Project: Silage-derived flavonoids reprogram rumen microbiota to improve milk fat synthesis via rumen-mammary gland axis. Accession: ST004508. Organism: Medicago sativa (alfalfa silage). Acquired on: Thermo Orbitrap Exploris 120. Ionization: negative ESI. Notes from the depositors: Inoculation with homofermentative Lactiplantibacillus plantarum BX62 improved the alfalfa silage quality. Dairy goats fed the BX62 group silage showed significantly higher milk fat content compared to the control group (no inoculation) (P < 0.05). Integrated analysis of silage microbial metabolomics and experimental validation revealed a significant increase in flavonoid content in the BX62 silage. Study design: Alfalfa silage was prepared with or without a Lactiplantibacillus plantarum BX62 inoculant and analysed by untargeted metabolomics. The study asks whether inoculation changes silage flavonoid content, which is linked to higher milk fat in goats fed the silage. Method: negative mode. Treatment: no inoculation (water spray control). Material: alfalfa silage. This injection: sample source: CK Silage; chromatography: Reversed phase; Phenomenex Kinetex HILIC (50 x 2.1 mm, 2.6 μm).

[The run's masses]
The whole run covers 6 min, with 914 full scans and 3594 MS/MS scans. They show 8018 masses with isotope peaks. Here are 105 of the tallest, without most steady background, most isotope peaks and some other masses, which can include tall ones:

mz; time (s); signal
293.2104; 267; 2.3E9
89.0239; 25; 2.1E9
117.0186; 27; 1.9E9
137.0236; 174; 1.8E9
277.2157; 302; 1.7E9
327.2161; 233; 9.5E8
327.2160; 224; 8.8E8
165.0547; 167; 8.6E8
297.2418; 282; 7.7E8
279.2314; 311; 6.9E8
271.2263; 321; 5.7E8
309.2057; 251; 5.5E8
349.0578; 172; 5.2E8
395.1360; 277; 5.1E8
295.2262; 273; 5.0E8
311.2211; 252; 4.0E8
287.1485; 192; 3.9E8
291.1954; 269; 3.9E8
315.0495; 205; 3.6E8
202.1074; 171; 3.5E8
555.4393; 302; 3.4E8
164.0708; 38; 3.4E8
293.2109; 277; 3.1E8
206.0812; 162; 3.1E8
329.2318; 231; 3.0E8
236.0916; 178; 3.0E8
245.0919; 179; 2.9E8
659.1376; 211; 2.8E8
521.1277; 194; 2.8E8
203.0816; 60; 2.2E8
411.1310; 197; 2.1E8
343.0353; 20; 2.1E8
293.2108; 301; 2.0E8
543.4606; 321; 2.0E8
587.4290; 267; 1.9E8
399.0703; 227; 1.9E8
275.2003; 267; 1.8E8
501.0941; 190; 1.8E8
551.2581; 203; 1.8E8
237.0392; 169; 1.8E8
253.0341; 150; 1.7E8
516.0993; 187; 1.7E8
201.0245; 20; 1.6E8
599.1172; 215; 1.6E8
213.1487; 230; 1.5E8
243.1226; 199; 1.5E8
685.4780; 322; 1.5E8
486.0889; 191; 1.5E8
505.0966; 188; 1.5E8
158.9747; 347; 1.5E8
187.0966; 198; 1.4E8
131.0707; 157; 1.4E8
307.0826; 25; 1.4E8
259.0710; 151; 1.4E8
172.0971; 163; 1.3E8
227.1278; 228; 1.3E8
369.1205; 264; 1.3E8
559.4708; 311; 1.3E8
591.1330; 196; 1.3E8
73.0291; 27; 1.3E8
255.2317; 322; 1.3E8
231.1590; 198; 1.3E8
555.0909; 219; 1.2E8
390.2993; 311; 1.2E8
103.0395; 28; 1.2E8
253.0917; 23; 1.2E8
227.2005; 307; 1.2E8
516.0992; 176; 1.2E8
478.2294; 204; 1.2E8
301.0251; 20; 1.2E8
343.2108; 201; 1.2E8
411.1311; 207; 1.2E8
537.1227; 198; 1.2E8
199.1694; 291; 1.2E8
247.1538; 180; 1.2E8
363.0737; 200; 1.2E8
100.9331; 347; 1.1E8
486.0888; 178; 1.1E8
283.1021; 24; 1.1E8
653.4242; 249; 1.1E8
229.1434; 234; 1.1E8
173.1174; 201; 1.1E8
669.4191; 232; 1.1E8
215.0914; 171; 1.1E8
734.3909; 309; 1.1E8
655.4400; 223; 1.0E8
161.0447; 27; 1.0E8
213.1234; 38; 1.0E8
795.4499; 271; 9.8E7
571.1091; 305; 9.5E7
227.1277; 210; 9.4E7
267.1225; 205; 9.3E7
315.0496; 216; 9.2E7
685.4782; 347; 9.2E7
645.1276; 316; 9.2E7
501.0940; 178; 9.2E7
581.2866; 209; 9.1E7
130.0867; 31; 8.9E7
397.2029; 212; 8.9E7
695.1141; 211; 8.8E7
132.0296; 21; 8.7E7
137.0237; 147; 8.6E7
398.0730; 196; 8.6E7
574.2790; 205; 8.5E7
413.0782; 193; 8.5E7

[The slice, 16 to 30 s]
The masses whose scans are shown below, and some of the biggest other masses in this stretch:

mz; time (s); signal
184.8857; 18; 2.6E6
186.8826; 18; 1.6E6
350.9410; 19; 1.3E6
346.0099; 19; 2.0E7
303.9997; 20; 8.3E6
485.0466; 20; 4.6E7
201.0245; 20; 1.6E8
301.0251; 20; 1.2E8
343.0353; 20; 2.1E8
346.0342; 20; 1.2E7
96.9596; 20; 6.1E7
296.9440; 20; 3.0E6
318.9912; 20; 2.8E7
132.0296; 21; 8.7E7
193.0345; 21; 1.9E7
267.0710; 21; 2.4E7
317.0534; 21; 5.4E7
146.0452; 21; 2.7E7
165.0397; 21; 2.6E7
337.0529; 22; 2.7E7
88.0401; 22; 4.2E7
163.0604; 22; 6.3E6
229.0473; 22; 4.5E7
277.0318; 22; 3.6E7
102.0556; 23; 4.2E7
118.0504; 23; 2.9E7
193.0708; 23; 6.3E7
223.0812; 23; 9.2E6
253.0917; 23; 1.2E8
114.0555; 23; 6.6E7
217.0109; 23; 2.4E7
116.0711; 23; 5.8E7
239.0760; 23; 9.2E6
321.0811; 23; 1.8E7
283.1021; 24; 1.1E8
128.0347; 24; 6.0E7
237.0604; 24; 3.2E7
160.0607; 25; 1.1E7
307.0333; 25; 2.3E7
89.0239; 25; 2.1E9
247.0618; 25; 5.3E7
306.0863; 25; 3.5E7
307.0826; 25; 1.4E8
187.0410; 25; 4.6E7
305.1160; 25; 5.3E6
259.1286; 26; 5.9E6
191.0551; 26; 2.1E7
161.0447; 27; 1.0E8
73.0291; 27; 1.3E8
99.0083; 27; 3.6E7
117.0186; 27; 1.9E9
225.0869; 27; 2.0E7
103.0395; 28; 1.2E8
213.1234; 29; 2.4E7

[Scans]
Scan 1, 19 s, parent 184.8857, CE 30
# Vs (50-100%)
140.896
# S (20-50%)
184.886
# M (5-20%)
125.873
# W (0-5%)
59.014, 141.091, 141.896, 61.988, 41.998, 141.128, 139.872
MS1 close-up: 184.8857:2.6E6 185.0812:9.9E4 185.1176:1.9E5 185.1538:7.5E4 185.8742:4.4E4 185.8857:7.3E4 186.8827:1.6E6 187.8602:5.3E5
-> Reads as inorganic or metal-containing ion.

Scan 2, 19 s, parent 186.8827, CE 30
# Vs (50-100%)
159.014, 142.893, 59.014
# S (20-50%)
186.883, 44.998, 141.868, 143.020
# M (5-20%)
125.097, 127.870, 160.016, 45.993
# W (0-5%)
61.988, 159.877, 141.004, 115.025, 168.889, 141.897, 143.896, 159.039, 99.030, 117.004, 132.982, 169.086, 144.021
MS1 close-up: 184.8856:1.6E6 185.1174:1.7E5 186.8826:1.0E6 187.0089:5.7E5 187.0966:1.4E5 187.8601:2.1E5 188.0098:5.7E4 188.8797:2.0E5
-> Mass differences fit CO2 to 142.893. No confident formula. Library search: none.

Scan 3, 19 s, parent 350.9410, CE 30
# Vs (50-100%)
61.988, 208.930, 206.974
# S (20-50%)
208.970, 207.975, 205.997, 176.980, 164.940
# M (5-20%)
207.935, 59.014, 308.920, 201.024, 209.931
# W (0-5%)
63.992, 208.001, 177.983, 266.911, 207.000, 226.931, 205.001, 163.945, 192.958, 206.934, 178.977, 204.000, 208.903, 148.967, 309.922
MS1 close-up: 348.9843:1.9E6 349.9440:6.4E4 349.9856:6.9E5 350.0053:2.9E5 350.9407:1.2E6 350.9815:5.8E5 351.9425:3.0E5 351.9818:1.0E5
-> Reads as inorganic or metal-containing ion.

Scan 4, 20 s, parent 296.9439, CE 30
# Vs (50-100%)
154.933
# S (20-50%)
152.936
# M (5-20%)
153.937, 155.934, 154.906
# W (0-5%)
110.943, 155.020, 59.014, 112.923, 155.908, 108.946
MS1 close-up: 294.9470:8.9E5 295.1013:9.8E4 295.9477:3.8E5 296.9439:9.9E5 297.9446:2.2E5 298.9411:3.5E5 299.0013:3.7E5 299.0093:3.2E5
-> Reads as inorganic or metal-containing ion.

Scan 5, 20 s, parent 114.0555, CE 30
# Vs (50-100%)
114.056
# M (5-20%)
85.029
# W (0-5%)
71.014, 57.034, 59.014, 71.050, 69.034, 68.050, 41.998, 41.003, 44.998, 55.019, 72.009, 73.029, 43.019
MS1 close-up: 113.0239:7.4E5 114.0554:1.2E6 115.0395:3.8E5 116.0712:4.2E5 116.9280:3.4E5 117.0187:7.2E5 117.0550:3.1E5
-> Composition C5H8NO2-; not identified further. Likely class: Carboxylic acids and derivatives.
Peak assignments: 41.003 C2HO- (loss of C3H7NO); 41.998 CNO- (loss of C4H8O); 43.019 C2H3O- (loss of C3H5NO); 44.998 CHO2- (loss of C4H7N); 55.019 C3H3O- (loss of C2H5NO); 57.034 C3H5O- (loss of C2H3NO); 59.014 C2H3O2- (loss of C3H5N); 68.050 C4H6N- (loss of CH2O2); 69.034 C4H5O- (loss of CH3NO); 71.014 C3H3O2- (loss of C2H5N); 71.050 C4H7O- (loss of HNCO); 72.009 C2H2NO2- (loss of C3H6); 73.029 C3H5O2- (loss of C2H3N); 85.029 C4H5O2- (loss of CH3N); 114.056 C5H8NO2- precursor

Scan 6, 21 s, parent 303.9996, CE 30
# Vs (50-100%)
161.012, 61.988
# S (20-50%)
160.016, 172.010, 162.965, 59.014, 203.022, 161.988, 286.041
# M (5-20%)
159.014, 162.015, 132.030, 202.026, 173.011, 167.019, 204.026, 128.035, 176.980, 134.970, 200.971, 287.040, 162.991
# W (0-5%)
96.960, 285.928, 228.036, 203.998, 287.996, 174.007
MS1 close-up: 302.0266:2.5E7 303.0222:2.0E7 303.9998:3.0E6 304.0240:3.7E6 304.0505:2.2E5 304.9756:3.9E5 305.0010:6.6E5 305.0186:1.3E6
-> Fragments with one fitting formula: 59.014 C2H3O2-. No confident formula. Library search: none. The spectrum may be mixed.

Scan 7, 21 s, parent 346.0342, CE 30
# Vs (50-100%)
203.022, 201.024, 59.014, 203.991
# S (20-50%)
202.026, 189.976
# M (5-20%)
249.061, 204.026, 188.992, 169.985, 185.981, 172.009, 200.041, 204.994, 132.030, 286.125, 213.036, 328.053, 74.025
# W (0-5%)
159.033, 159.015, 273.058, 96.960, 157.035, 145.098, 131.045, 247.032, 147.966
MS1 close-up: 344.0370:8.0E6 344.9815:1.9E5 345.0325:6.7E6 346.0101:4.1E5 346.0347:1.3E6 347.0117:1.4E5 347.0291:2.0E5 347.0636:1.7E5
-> Fragments with one fitting formula: 74.025 C2H4NO2-, 59.014 C2H3O2-. No confident formula. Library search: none.

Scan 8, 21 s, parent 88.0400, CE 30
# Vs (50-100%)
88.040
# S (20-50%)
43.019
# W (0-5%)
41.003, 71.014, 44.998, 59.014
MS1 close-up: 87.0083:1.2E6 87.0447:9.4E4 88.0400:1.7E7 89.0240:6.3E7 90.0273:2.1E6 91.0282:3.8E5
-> Composition C3H6NO2-; not identified further.
Peak assignments: 41.003 C2HO- (loss of CH5NO); 43.019 C2H3O- (loss of CH3NO); 71.014 C3H3O2- (loss of NH3); 88.040 C3H6NO2- precursor

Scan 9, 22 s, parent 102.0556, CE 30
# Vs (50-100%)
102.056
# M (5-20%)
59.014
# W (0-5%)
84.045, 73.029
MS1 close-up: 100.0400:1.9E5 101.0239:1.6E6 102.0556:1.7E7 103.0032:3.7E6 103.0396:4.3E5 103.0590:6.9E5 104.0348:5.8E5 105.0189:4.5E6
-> Composition C4H8NO2-; not identified further. Possibly formed in the source.
Peak assignments: 59.014 C2H3O2- (loss of C2H5N); 73.029 C3H5O2- (loss of CH3N); 84.045 C4H6NO- (loss of H2O); 102.056 C4H8NO2- precursor

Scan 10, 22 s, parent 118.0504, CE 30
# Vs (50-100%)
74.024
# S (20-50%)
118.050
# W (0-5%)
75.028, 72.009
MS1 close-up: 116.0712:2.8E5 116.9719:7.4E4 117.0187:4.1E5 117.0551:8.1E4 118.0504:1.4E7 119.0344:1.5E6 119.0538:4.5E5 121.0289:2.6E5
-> C4H8NO3-; most likely C4H9NO3 as [M-H]-. No structure assigned.
Peak assignments: 74.024 C2H4NO2- (loss of C2H4O); 118.050 C4H8NO3- precursor
Candidates for C4H9NO3 [M-H]-, with the chance of each: threonine, CC(O)C(N)C(=O)O (0.16); O-methylserine, COCC(N)C(=O)O (0.08); something else (0.76)

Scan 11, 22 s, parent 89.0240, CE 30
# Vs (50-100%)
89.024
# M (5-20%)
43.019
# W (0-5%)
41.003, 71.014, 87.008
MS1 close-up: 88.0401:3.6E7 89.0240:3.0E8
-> Composition C3H5O3-; not identified further. Possibly formed in the source.
Peak assignments: 41.003 C2HO- (loss of CH4O2); 43.019 C2H3O- (loss of CH2O2); 71.014 C3H3O2- (loss of H2O); 89.024 C3H5O3- precursor

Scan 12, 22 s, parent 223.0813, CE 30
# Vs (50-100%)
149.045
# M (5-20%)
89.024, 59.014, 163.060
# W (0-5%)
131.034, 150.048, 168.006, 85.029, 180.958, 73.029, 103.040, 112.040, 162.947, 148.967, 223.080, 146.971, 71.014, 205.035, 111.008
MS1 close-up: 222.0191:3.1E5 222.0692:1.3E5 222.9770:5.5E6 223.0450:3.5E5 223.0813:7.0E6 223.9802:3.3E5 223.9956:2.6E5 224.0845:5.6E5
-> Ion formula probably C8H15O7-.
Peak assignments: 59.014 C2H3O2-; 89.024 C3H5O3-; 131.034 C5H7O4- (loss of C3H8O3); 149.045 C5H9O5- (loss of C3H6O2); 163.060 C6H11O5- (loss of C2H4O2); 223.080 C8H15O7- precursor

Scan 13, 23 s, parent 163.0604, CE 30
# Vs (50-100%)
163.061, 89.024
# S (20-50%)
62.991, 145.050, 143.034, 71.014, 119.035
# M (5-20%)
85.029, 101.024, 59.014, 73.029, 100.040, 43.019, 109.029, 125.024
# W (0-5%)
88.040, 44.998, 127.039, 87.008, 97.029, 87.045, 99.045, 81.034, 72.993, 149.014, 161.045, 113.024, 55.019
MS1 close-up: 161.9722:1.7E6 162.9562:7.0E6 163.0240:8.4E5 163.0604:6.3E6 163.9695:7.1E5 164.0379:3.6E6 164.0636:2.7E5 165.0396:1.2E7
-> Composition C6H11O5-; not identified further.
Peak assignments: 43.019 C2H3O-; 44.998 CHO2-; 59.014 C2H3O2-; 71.014 C3H3O2- (loss of C3H8O3); 73.029 C3H5O2- (loss of C3H6O3); 85.029 C4H5O2- (loss of C2H6O3); 89.024 C3H5O3- (loss of C3H6O2); 101.024 C4H5O3- (loss of C2H6O2); 109.029 C6H5O2- (loss of 3 H2O); 119.035 C4H7O4- (loss of C2H4O); 127.039 C6H7O3- (loss of 2 H2O); 145.050 C6H9O4- (loss of H2O); 163.061 C6H11O5- precursor

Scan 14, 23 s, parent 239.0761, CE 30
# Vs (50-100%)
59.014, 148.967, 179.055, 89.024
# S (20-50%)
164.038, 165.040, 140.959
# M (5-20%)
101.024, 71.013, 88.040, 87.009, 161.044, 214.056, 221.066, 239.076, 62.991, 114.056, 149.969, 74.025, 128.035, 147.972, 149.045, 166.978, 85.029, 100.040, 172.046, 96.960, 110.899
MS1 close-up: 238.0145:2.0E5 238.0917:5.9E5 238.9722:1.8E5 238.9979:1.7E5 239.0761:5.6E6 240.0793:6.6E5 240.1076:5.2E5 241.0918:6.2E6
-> Composition C8H15O8-; not identified further.
Peak assignments: 59.014 C2H3O2-; 71.013 C3H3O2-; 85.029 C4H5O2-; 87.009 C3H3O3-; 89.024 C3H5O3-; 101.024 C4H5O3-; 149.045 C5H9O5- (loss of C3H6O3); 161.044 C6H9O5- (loss of C2H6O3); 165.040 C5H9O6- (loss of C3H6O2); 179.055 C6H11O6- (loss of C2H4O2); 221.066 C8H13O7- (loss of H2O); 239.076 C8H15O8- precursor

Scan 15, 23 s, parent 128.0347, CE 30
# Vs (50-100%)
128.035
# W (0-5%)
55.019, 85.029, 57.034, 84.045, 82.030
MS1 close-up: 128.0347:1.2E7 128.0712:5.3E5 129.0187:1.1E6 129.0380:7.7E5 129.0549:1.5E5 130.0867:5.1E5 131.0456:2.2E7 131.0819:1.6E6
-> Composition C5H6NO3-; not identified further.
Peak assignments: 55.019 C3H3O- (loss of C2H3NO2); 57.034 C3H5O- (loss of C2HNO2); 82.030 C4H4NO- (loss of CH2O2); 84.045 C4H6NO- (loss of CO2); 85.029 C4H5O2- (loss of HNCO); 128.035 C5H6NO3- precursor

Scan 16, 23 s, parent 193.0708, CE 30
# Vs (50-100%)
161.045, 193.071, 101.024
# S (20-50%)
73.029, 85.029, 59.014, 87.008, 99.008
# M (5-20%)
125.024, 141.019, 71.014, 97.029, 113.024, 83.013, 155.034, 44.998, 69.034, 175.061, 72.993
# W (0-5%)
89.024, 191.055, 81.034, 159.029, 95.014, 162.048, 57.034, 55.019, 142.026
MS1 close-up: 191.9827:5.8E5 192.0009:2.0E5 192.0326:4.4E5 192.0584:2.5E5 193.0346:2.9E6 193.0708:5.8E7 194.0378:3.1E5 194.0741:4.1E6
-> Elutes with scan 14, and the two masses fit one molecule, C7H14O6, as [M+HCOO]- there and [M-H]- here. Level 3: C7H14O6 | [M-H]- | Quebrachitol or isomer | COC1C(O)C(O)C(O)C(O)C1O.
Peak assignments: 55.019 C3H3O-; 57.034 C3H5O-; 59.014 C2H3O2-; 69.034 C4H5O-; 71.014 C3H3O2-; 72.993 C2HO3-; 73.029 C3H5O2-; 81.034 C5H5O-; 83.013 C4H3O2-; 85.029 C4H5O2-; 87.008 C3H3O3-; 95.014 C5H3O2-; 97.029 C5H5O2-; 99.008 C4H3O3-; 101.024 C4H5O3- (loss of C3H8O3); 113.024 C5H5O3-; 125.024 C6H5O3-; 141.019 C6H5O4-; 159.029 C6H7O5-; 161.045 C6H9O5- (loss of CH4O); 175.061 C7H11O5- (loss of H2O); 193.071 C7H13O6- precursor

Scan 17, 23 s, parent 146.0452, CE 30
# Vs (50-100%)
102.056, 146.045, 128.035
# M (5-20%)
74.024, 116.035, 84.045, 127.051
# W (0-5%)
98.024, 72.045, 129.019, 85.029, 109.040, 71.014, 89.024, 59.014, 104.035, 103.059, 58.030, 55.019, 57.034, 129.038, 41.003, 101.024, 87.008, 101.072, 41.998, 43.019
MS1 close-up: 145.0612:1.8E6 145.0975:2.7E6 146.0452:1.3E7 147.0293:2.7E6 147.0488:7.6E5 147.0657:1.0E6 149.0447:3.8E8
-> Composition C5H8NO4-; not identified further. Likely class: Carboxylic acids and derivatives.
Peak assignments: 72.045 C3H6NO- (loss of C2H2O3); 74.024 C2H4NO2- (loss of C3H4O2); 84.045 C4H6NO- (loss of CH2O3); 98.024 C4H4NO2- (loss of CH4O2); 102.056 C4H8NO2- (loss of CO2); 116.035 C4H6NO3- (loss of CH2O); 128.035 C5H6NO3- (loss of H2O); 146.045 C5H8NO4- precursor

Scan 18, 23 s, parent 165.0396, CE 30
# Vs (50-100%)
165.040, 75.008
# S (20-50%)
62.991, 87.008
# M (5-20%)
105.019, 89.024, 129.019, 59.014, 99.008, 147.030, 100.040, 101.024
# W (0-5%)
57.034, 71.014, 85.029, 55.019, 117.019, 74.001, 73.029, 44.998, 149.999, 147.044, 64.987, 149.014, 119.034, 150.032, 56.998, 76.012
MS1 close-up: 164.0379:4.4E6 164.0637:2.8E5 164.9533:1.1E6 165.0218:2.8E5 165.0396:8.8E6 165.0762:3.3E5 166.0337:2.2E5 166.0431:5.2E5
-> Composition C5H9O6-; not identified further. Likely class: Organooxygen compounds.
Peak assignments: 59.014 C2H3O2-; 75.008 C2H3O3- (loss of C3H6O3); 87.008 C3H3O3- (loss of C2H6O3); 89.024 C3H5O3- (loss of C2H4O3); 99.008 C4H3O3-; 101.024 C4H5O3- (loss of CH2O2 + H2O); 105.019 C3H5O4- (loss of C2H4O2); 129.019 C5H5O4- (loss of 2 H2O); 147.030 C5H7O5- (loss of H2O); 165.040 C5H9O6- precursor

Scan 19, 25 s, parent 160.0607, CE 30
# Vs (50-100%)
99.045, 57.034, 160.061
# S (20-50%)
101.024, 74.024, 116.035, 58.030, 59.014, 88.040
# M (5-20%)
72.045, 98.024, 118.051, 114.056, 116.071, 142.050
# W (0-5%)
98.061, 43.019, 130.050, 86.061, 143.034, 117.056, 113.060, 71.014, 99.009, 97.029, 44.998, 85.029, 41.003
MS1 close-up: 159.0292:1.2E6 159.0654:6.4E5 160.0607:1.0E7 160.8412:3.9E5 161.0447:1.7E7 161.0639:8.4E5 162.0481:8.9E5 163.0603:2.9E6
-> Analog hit: Meglutol | CC(O)(CC(=O)O)CC(=O)O | [M-H]- | delta -0.9840 | +HN -O. Formula C6H11NO4, [M-H]-. Most simply O replaced by NH (such as acid to amide), position undetermined. The formula is firmer than the structure.
Peak assignments: 57.034 C3H5O-; 58.030 C2H4NO-; 59.014 C2H3O2-; 72.045 C3H6NO- (loss of C3H4O3); 98.024 C4H4NO2- (loss of C2H6O2); 98.061 C5H8NO- (loss of CH2O3); 99.009 C4H3O3- (loss of C2H7NO); 99.045 C5H7O2- (loss of CH3NO2); 101.024 C4H5O3- (loss of C2H5NO); 116.035 C4H6NO3- (loss of C2H4O); 116.071 C5H10NO2- (loss of CO2); 117.056 C5H9O3- (loss of HNCO); 160.061 C6H10NO4- precursor

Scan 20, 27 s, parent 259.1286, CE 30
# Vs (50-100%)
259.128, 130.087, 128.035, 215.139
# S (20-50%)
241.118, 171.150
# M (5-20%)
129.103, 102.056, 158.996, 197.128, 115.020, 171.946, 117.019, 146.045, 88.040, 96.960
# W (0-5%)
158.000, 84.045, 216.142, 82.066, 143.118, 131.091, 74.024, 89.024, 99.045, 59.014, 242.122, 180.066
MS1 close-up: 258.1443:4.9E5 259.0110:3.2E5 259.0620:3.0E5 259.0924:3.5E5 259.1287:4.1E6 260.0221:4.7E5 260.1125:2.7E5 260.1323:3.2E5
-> Composition C11H19N2O5-; not identified further. Likely class: Carboxylic acids and derivatives.
Peak assignments: 59.014 C2H3O2-; 74.024 C2H4NO2-; 82.066 C5H8N-; 84.045 C4H6NO-; 88.040 C3H6NO2-; 89.024 C3H5O3-; 99.045 C5H7O2-; 102.056 C4H8NO2-; 117.019 C4H5O4-; 128.035 C5H6NO3-; 129.103 C6H13N2O-; 130.087 C6H12NO2-; 143.118 C7H15N2O-; 146.045 C5H8NO4-; 171.150 C9H19N2O- (loss of C2O4); 197.128 C10H17N2O2- (loss of CH2O3); 215.139 C10H19N2O3- (loss of CO2); 241.118 C11H17N2O4- (loss of H2O); 259.128 C11H19N2O5- precursor

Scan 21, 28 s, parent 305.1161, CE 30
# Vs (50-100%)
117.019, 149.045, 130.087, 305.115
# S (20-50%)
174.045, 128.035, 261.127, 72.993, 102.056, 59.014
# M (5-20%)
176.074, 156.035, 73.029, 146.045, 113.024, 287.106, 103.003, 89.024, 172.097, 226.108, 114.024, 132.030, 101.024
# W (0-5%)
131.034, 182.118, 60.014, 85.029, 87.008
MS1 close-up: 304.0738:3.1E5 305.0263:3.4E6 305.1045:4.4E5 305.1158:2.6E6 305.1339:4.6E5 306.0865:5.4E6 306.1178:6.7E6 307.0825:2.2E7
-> Fragments with one fitting formula: 172.097 C8H14NO3-, 149.045 C5H9O5-, 146.045 C5H8NO4-, 130.087 C6H12NO2-, 128.035 C5H6NO3-, 117.019 C4H5O4-, 113.024 C5H5O3-, 103.003 C3H3O4-, 102.056 C4H8NO2-, 101.024 C4H5O3-, 89.024 C3H5O3-, 73.029 C3H5O2-, 72.993 C2HO3-, 59.014 C2H3O2-. No confident formula. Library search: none. The spectrum may be mixed.

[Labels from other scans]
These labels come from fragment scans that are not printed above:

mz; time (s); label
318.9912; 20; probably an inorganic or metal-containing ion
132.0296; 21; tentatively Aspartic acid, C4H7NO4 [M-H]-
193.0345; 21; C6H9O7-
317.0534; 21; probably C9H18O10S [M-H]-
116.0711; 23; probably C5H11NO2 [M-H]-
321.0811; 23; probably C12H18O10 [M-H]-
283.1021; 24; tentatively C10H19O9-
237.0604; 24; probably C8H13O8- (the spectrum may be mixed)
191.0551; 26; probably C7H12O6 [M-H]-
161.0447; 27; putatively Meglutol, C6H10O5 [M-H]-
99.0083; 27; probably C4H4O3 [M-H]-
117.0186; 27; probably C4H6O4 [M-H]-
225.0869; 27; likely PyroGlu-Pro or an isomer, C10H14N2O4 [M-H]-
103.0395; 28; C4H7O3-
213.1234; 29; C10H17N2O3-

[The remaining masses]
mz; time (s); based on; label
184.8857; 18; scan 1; probably an inorganic or metal-containing ion
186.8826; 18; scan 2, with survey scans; probably an isotope peak of 184.8857
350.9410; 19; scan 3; probably an inorganic or metal-containing ion
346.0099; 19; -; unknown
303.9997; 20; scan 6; unknown
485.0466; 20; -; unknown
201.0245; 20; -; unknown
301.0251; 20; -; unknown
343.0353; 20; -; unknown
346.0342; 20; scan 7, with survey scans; probably an isotope peak of 343.0353
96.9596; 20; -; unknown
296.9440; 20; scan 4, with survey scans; probably an isotope peak of 294.9470
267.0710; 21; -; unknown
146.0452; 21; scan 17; C5H8NO4-
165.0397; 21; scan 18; C5H9O6-
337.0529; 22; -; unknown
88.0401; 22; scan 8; C3H6NO2-
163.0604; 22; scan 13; C6H11O5-
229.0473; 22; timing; probably [M+Cl]- of the molecule that gives 193.0708 (tentatively Quebrachitol or an isomer)
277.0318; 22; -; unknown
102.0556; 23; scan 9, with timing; C4H8NO2-, probably an in-source fragment of the molecule that gives 146.0452 (C5H8NO4-)
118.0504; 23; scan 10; probably C4H9NO3 [M-H]-
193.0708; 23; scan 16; tentatively Quebrachitol or an isomer, C7H14O6 [M-H]-
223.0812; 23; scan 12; tentatively C8H15O7-
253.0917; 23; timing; probably [M+CH3COO]- of the molecule that gives 193.0708 (tentatively Quebrachitol or an isomer)
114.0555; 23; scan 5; C5H8NO2-
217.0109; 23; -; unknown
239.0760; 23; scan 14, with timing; probably [M+HCOO]- of the molecule that gives 193.0708 (tentatively Quebrachitol or an isomer)
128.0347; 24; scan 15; C5H6NO3-
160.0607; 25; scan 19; probably C6H11NO4 [M-H]-
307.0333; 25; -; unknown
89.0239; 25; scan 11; C3H5O3-
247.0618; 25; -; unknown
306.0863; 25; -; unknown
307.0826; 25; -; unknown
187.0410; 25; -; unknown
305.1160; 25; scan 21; unknown
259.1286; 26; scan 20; C11H19N2O5-
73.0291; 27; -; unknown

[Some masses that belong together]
- At 23 s, 4 masses probably come from one molecule, tentatively Quebrachitol or an isomer (C7H14O6): 193.0708 [M-H]-, 239.0760 [M+HCOO]-, 253.0917 [M+CH3COO]- and 229.0473 [M+Cl]-.